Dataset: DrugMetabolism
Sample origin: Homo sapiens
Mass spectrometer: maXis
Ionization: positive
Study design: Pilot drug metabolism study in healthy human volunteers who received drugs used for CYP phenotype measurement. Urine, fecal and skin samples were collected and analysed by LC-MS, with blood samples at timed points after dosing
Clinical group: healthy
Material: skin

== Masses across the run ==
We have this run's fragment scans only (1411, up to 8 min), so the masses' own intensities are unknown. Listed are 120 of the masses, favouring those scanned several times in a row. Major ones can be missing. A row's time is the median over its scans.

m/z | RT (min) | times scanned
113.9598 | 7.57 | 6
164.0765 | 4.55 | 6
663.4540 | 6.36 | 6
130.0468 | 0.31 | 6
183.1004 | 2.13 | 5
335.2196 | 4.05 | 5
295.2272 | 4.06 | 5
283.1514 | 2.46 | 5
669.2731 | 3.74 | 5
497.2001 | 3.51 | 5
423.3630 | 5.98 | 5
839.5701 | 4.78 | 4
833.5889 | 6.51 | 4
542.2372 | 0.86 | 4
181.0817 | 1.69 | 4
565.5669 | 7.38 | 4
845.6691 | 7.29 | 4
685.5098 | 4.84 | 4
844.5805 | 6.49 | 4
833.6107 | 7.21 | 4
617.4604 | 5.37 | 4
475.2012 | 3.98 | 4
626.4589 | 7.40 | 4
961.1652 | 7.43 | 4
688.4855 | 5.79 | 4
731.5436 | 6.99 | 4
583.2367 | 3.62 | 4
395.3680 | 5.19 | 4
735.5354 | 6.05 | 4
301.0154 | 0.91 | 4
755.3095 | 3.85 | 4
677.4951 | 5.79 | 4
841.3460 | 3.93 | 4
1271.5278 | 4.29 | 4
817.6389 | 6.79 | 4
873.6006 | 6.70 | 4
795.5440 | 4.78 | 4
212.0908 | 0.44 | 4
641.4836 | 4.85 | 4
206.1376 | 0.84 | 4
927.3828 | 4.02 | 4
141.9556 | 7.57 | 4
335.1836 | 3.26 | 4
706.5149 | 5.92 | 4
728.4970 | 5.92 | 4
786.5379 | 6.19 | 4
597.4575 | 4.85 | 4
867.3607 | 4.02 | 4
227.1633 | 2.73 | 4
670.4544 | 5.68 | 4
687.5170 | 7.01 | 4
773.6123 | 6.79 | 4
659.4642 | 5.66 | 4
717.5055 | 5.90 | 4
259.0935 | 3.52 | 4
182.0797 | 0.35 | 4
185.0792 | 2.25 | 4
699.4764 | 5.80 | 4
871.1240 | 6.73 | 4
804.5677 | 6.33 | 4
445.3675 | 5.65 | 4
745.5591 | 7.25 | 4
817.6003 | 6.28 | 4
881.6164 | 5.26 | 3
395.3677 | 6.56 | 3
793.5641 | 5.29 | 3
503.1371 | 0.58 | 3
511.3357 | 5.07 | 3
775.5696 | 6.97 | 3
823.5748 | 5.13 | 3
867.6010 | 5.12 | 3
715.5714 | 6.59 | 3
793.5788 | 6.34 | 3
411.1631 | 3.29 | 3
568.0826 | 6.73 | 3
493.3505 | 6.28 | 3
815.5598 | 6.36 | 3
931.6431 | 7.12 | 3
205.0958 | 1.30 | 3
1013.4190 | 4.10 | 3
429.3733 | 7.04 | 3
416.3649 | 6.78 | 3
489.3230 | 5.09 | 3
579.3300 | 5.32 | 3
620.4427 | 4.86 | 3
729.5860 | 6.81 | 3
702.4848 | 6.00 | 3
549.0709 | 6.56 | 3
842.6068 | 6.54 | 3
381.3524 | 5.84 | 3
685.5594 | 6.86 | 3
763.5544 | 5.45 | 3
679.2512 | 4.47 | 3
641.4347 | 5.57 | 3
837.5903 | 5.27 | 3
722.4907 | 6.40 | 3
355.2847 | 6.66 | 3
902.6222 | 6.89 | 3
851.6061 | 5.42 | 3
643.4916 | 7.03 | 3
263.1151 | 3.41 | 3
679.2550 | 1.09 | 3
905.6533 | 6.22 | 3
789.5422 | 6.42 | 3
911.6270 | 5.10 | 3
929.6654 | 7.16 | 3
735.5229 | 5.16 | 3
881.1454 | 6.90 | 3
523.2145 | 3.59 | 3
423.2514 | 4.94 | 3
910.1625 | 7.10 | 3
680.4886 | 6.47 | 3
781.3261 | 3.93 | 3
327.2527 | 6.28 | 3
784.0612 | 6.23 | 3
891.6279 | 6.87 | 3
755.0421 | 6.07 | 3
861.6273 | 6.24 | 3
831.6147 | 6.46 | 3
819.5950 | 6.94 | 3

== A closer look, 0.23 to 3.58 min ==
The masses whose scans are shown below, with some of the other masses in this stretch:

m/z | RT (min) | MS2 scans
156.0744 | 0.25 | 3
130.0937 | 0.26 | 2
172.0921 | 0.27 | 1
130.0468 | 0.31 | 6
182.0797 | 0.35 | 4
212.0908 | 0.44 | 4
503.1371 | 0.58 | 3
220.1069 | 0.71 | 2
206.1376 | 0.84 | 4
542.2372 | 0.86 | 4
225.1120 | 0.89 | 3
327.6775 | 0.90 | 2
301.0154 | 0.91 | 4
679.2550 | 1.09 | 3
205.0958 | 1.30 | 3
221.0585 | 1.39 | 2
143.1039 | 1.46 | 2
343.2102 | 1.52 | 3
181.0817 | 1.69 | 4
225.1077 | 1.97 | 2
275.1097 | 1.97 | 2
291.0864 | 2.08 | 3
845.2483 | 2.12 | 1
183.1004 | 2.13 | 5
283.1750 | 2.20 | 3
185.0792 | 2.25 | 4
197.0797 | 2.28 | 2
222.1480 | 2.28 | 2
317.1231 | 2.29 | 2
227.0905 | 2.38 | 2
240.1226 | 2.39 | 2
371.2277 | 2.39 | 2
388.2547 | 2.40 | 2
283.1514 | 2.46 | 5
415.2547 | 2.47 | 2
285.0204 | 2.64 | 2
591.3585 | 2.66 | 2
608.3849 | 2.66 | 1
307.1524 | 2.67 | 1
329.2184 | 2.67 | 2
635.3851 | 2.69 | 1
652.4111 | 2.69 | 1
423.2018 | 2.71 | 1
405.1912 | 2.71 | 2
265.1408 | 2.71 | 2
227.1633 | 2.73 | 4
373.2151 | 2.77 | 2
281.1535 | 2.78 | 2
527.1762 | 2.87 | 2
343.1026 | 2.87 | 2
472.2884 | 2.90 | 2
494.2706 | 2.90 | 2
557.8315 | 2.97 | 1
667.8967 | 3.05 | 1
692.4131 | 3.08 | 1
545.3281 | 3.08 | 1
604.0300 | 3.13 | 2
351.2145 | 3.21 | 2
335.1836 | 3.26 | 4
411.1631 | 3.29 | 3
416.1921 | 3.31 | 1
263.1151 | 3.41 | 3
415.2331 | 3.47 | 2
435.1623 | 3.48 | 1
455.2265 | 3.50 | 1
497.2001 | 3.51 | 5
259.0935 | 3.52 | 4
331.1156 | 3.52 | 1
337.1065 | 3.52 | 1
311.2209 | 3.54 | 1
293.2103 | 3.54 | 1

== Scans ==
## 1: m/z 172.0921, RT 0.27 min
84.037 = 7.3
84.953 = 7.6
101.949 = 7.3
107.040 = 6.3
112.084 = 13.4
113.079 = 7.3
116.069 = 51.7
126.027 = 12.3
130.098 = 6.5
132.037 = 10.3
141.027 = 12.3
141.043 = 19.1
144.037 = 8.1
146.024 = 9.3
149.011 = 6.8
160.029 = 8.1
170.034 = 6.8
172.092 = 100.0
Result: Small ions: 116.069 C5H10NO2+. Formula: undetermined. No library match.

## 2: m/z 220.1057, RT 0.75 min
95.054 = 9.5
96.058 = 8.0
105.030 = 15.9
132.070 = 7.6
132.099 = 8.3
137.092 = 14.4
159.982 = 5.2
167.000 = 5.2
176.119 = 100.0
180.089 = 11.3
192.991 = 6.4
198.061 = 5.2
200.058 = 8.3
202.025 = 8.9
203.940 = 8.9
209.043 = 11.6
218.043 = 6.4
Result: Formula candidates: C11H14N3O2+ 0.12. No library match.

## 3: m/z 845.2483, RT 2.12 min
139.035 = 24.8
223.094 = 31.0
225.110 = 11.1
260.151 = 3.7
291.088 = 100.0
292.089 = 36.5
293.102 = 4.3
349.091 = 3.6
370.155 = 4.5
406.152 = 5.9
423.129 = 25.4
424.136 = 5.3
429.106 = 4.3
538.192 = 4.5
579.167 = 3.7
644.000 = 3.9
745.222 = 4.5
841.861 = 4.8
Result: Tentative composition C40H45O20+. Likely class: Flavonoids.
Peak assignments: m/z 745.222 C32H41O20+; m/z 293.102 C15H17O6+; m/z 291.088 C15H15O6+; m/z 225.110 C12H17O4+; m/z 223.094 C12H15O4+

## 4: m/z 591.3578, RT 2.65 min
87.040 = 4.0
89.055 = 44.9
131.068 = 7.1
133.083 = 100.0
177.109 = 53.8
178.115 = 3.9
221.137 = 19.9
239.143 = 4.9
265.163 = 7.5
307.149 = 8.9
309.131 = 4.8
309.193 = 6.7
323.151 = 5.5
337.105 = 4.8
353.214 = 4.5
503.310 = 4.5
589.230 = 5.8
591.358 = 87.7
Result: The ion is C26H55O14+. A better scan would help confirm this. Much of the strong signal is not assigned to this ion.

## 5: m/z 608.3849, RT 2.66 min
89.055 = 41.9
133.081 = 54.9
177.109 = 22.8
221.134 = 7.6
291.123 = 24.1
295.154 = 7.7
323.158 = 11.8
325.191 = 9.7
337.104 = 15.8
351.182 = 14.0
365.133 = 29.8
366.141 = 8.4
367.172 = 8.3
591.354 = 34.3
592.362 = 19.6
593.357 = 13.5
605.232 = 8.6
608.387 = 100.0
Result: The ion is C26H58NO14+. A better scan would help confirm this.

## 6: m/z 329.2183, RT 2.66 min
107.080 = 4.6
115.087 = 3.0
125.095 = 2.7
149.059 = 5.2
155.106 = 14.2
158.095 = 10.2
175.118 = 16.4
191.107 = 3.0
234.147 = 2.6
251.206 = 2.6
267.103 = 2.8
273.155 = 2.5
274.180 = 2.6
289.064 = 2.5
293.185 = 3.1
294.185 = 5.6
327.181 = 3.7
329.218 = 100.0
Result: Likely formula C15H28N4O4 ([M+H]+, ion C15H29N4O4+).
Structure candidates for C15H28N4O4 [M+H]+, most likely first: 0.07 CCCCCC(=O)CCC(=O)NC(CCCNC(=N)N)C(=O)O (in silico); 0.04 CCCCC(=O)CCCC(=O)NC(CCCNC(=N)N)C(=O)O (in silico); 0.89 not listed
Peak assignments: m/z 329.218 C15H29N4O4+ (precursor); m/z 273.155 C11H21N4O4+ (loss of C4H8); m/z 234.147 C14H20NO2+; m/z 191.107 C12H15O2+; m/z 175.118 C6H15N4O2+; m/z 158.095 C11H12N+; m/z 155.106 C9H15O2+; m/z 149.059 C9H9O2+; m/z 125.095 C8H13O+; m/z 115.087 C5H11N2O+; m/z 107.080 C3H11N2O2+

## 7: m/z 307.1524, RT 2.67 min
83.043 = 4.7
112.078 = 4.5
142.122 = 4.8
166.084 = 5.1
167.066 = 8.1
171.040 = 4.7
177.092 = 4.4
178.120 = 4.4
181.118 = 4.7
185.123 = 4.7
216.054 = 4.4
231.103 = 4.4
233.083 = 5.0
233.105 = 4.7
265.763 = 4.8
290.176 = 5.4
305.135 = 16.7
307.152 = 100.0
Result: Tentative composition C17H23O5+. A better scan would help confirm this.

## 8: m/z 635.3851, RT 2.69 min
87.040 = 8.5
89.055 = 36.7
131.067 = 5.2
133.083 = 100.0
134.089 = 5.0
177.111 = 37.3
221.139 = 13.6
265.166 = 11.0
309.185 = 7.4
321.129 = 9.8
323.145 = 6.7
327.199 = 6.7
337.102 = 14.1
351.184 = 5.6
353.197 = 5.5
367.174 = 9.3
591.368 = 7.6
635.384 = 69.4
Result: Tentative composition C28H59O15+.

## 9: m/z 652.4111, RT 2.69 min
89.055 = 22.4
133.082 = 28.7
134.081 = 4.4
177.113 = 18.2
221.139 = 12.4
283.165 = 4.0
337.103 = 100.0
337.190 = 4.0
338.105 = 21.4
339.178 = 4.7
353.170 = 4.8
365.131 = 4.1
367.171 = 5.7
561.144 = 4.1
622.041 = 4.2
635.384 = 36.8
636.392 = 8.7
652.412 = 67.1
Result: The ion is C28H62NO15+.

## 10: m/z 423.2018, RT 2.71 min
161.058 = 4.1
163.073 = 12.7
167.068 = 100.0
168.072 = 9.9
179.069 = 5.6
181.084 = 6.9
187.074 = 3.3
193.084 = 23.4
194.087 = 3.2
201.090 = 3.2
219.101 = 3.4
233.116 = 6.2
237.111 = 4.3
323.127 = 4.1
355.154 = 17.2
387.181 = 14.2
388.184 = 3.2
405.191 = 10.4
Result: [M+H]+ of C22H30O8; best candidate, uncertain: 5,5'-Dimethoxysecoisolariciresinol, COc1cc(CC(CO)C(CO)Cc2cc(OC)c(O)c(OC)c2)cc(OC)c1O. Likely class: Dibenzylbutane lignans.
Structure candidates for C22H30O8 [M+H]+, most likely first: 0.58 5,5'-Dimethoxysecoisolariciresinol, COc1cc(CC(CO)C(CO)Cc2cc(OC)c(O)c(OC)c2)cc(OC)c1O; 0.42 not listed
Peak assignments: m/z 405.191 C22H29O7+ (loss of H2O); m/z 387.181 C22H27O6+ (loss of 2 H2O); m/z 355.154 C21H23O5+; m/z 323.127 C20H19O4+; m/z 237.111 C13H17O4+; m/z 233.116 C14H17O3+; m/z 193.084 C11H13O3+; m/z 181.084 C10H13O3+; m/z 179.069 C10H11O3+; m/z 167.068 C9H11O3+; m/z 163.073 C10H11O2+; m/z 161.058 C10H9O2+

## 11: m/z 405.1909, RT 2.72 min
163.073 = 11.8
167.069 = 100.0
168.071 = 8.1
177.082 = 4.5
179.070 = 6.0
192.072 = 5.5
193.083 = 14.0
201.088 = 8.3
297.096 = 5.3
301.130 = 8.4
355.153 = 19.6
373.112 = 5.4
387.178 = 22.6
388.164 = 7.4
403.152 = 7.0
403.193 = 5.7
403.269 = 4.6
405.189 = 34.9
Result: Elutes with scan 10, and the two masses fit one molecule, C22H30O8, as [M+H]+ there and [M+H-H2O]+ here. The ion is then C22H29O7+.
Structure candidates, most likely first: 0.14 COc1cc(CCC(=O)CC(O)CCc2cc(OC)c(O)c(OC)c2)ccc1O as [M+H]+; 0.07 5,5'-Dimethoxysecoisolariciresinol, COc1cc(CC(CO)C(CO)Cc2cc(OC)c(O)c(OC)c2)cc(OC)c1O as [M+H-H2O]+; 0.79 not listed
Peak assignments: m/z 405.189 C22H29O7+ (precursor); m/z 387.178 C22H27O6+ (loss of H2O); m/z 355.153 C21H23O5+; m/z 297.096 C14H17O7+; m/z 193.083 C11H13O3+; m/z 179.070 C10H11O3+; m/z 167.069 C9H11O3+; m/z 163.073 C10H11O2+

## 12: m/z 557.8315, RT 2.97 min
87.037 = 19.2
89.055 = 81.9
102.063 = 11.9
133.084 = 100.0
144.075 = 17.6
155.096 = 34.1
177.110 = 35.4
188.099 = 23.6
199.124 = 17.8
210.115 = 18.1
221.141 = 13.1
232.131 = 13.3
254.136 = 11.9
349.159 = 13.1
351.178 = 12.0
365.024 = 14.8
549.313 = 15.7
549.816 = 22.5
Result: Small ions: 144.075 C5H10N3O2+. Formula: undetermined. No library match.

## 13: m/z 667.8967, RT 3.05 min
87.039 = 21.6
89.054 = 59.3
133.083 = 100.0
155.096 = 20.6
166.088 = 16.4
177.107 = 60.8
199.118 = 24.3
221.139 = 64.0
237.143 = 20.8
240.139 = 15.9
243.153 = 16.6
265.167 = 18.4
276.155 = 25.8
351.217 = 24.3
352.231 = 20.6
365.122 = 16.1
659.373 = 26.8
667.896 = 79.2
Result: Formula: undetermined. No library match.

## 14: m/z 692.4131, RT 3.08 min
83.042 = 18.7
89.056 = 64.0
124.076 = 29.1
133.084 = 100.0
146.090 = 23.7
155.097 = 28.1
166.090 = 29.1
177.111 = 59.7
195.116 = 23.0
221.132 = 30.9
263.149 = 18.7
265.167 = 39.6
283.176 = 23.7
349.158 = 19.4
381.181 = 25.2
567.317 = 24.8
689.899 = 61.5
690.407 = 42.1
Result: Small ions: 146.090 C5H12N3O2+, 124.076 C7H10NO+. Formula: undetermined. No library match.

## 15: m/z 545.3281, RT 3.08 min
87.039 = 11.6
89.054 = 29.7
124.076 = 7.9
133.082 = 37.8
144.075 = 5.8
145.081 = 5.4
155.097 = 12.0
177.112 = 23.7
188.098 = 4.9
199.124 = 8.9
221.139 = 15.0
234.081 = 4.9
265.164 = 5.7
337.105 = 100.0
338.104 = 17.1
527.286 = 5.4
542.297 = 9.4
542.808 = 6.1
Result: Small ions: 144.075 C5H10N3O2+, 124.076 C7H10NO+. Formula: undetermined. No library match.

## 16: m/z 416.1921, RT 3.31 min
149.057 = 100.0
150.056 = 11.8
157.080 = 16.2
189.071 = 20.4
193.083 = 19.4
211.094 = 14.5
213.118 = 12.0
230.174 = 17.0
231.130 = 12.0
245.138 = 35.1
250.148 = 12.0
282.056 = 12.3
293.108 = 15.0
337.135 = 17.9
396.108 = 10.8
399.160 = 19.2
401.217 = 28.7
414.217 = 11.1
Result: Tentative composition C19H30NO9+. This ion alone may not settle the call.

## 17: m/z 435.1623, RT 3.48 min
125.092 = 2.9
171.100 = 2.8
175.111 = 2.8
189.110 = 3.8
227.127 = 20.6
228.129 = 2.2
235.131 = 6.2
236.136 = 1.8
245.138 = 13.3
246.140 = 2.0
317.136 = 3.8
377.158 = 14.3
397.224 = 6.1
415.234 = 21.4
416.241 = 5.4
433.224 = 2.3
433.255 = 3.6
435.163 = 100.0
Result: Tentative composition C20H28NaO9+. A better scan would help confirm this.
Peak assignments: m/z 435.163 C20H28NaO9+ (precursor); m/z 245.138 C12H21O5+; m/z 227.127 C12H19O4+; m/z 189.110 C9H17O4+; m/z 175.111 C12H15O+; m/z 125.092 C6H14NaO+

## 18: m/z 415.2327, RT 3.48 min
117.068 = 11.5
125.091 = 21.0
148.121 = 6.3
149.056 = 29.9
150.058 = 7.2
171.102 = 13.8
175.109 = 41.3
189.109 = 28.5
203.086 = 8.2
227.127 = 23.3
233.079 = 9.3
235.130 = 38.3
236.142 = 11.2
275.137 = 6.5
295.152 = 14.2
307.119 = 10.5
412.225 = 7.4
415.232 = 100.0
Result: The ion is C21H35O8+. A better scan would help confirm this.

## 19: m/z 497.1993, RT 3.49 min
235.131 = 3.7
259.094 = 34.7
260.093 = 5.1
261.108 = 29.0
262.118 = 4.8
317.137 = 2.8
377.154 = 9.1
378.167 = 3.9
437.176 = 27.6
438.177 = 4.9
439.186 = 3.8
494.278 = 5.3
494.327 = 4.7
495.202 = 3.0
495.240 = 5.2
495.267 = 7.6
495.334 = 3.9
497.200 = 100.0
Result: Tentative composition C22H34NaO11+. A better scan would help confirm this.
Peak assignments: m/z 497.200 C22H34NaO11+ (precursor); m/z 437.176 C20H30NaO9+ (loss of C2H4O2); m/z 317.137 C16H22NaO5+; m/z 261.108 C13H18NaO4+

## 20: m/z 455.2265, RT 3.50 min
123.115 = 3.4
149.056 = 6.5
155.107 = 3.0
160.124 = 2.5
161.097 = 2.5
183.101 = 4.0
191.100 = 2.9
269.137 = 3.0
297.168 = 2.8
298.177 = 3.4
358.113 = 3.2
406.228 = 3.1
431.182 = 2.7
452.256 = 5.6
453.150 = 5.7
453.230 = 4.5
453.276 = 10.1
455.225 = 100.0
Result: Tentative composition C21H36NaO9+. This ion alone may not settle the call.

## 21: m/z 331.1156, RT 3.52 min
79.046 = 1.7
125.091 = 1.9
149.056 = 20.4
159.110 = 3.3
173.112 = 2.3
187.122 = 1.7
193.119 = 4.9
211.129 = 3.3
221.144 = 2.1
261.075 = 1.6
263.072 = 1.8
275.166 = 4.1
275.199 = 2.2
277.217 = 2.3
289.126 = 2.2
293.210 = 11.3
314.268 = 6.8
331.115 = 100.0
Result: Tentative composition C16H20NaO6+. A better scan would help confirm this.

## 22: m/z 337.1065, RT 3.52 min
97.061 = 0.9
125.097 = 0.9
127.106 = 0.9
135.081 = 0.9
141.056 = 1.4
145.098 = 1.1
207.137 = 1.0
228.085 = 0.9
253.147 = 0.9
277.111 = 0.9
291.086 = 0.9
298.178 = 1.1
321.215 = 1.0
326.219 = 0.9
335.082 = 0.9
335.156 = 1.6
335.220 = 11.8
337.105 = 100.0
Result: Tentative composition C18H18NaO5+. This ion alone may not settle the call.

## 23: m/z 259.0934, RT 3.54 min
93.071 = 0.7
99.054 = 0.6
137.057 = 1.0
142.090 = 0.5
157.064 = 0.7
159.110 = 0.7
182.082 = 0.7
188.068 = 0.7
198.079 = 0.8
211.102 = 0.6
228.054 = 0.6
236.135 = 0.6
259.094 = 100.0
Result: Tentative composition C13H16NaO4+. A better scan would help confirm this.

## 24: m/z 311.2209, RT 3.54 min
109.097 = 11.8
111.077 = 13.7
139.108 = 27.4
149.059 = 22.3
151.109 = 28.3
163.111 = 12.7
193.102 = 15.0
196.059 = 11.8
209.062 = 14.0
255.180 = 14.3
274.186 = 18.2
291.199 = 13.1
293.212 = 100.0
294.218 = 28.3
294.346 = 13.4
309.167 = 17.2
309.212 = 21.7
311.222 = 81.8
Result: Tentative composition C18H31O4+.

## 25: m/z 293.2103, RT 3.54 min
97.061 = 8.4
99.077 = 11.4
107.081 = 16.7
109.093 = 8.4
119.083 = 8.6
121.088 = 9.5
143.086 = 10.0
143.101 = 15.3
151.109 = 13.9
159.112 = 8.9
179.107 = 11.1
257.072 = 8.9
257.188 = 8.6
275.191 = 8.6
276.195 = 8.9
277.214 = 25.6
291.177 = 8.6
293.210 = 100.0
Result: Tentative composition C18H29O3+. A better scan would help confirm this.

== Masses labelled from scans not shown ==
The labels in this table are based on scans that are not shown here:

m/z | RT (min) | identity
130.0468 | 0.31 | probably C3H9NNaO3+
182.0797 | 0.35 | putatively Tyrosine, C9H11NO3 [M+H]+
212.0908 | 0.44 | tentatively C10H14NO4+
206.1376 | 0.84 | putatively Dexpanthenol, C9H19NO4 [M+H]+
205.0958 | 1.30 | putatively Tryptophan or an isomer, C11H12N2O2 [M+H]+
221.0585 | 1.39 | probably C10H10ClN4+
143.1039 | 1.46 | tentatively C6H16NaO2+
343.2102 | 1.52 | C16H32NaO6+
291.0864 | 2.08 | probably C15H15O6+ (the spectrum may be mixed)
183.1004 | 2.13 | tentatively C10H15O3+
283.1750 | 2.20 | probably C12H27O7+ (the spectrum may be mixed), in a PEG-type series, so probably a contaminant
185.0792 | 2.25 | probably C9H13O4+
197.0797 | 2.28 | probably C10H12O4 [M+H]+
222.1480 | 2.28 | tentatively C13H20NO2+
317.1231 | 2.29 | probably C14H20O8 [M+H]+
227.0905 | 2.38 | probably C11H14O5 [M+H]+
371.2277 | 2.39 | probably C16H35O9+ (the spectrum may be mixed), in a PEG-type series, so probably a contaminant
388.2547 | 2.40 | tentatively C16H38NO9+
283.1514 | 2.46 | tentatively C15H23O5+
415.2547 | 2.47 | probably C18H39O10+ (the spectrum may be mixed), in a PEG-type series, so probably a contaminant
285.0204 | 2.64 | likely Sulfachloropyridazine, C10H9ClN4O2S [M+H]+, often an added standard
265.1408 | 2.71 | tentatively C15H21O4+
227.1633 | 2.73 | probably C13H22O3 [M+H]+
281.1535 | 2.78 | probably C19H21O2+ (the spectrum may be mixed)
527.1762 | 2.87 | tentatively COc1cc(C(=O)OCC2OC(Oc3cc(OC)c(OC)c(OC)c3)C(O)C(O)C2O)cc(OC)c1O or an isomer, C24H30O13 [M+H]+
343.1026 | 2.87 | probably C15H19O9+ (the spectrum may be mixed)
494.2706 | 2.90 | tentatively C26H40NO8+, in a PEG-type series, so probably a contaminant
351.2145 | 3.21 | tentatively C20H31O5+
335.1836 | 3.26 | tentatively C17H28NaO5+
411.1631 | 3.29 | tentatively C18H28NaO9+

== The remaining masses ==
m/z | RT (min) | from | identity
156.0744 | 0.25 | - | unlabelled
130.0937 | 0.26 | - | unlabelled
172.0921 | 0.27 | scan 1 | unlabelled
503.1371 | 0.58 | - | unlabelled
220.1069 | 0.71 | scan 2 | unlabelled
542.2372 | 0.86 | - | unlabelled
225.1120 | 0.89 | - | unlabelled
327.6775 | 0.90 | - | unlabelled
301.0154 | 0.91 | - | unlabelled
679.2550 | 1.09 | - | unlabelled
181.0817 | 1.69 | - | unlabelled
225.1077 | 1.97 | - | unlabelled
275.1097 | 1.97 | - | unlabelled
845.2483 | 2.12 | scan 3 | tentatively C40H45O20+
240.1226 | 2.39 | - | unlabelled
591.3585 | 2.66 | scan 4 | probably C26H55O14+ (the spectrum may be mixed), in a PEG-type series, so probably a contaminant
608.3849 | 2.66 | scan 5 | probably C26H58NO14+
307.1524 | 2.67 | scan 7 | tentatively C17H23O5+
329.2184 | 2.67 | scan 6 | probably C15H28N4O4 [M+H]+
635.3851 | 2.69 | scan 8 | tentatively C28H59O15+, in a PEG-type series, so probably a contaminant
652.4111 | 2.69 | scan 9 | probably C28H62NO15+
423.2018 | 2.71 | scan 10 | tentatively 5,5'-Dimethoxysecoisolariciresinol, C22H30O8 [M+H]+
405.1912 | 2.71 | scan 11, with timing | probably [M+H-H2O]+ of the molecule that gives 423.2018 (tentatively 5,5'-Dimethoxysecoisolariciresinol)
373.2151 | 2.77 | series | probably a PEG-type polymer or detergent, one of a series 44.026 Da apart in neutral mass
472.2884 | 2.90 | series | probably a PEG-type polymer or detergent, one of a series 44.026 Da apart in neutral mass
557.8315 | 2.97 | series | probably a PEG-type polymer or detergent, one of a series 44.026 Da apart in neutral mass
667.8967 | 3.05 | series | probably a PEG-type polymer or detergent, one of a series 44.026 Da apart in neutral mass
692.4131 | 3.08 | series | probably a PEG-type polymer or detergent, one of a series 44.026 Da apart in neutral mass
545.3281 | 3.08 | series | probably a PEG-type polymer or detergent, one of a series 44.026 Da apart in neutral mass
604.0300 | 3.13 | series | probably a PEG-type polymer or detergent, one of a series 44.026 Da apart in neutral mass
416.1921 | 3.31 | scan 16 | tentatively C19H30NO9+
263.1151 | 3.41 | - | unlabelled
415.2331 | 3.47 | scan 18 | probably C21H35O8+
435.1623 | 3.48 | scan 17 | tentatively C20H28NaO9+
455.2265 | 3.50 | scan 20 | tentatively C21H36NaO9+
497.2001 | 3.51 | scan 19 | tentatively C22H34NaO11+
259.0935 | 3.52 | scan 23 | tentatively C13H16NaO4+
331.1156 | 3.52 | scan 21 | tentatively C16H20NaO6+
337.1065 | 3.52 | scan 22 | tentatively C18H18NaO5+
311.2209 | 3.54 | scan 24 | tentatively C18H31O4+
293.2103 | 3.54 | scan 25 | tentatively C18H29O3+

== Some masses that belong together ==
- At 2.71 min, 2 masses probably come from one molecule, tentatively 5,5'-Dimethoxysecoisolariciresinol (C22H30O8): 423.2018 [M+H]+ and 405.1912 [M+H-H2O]+.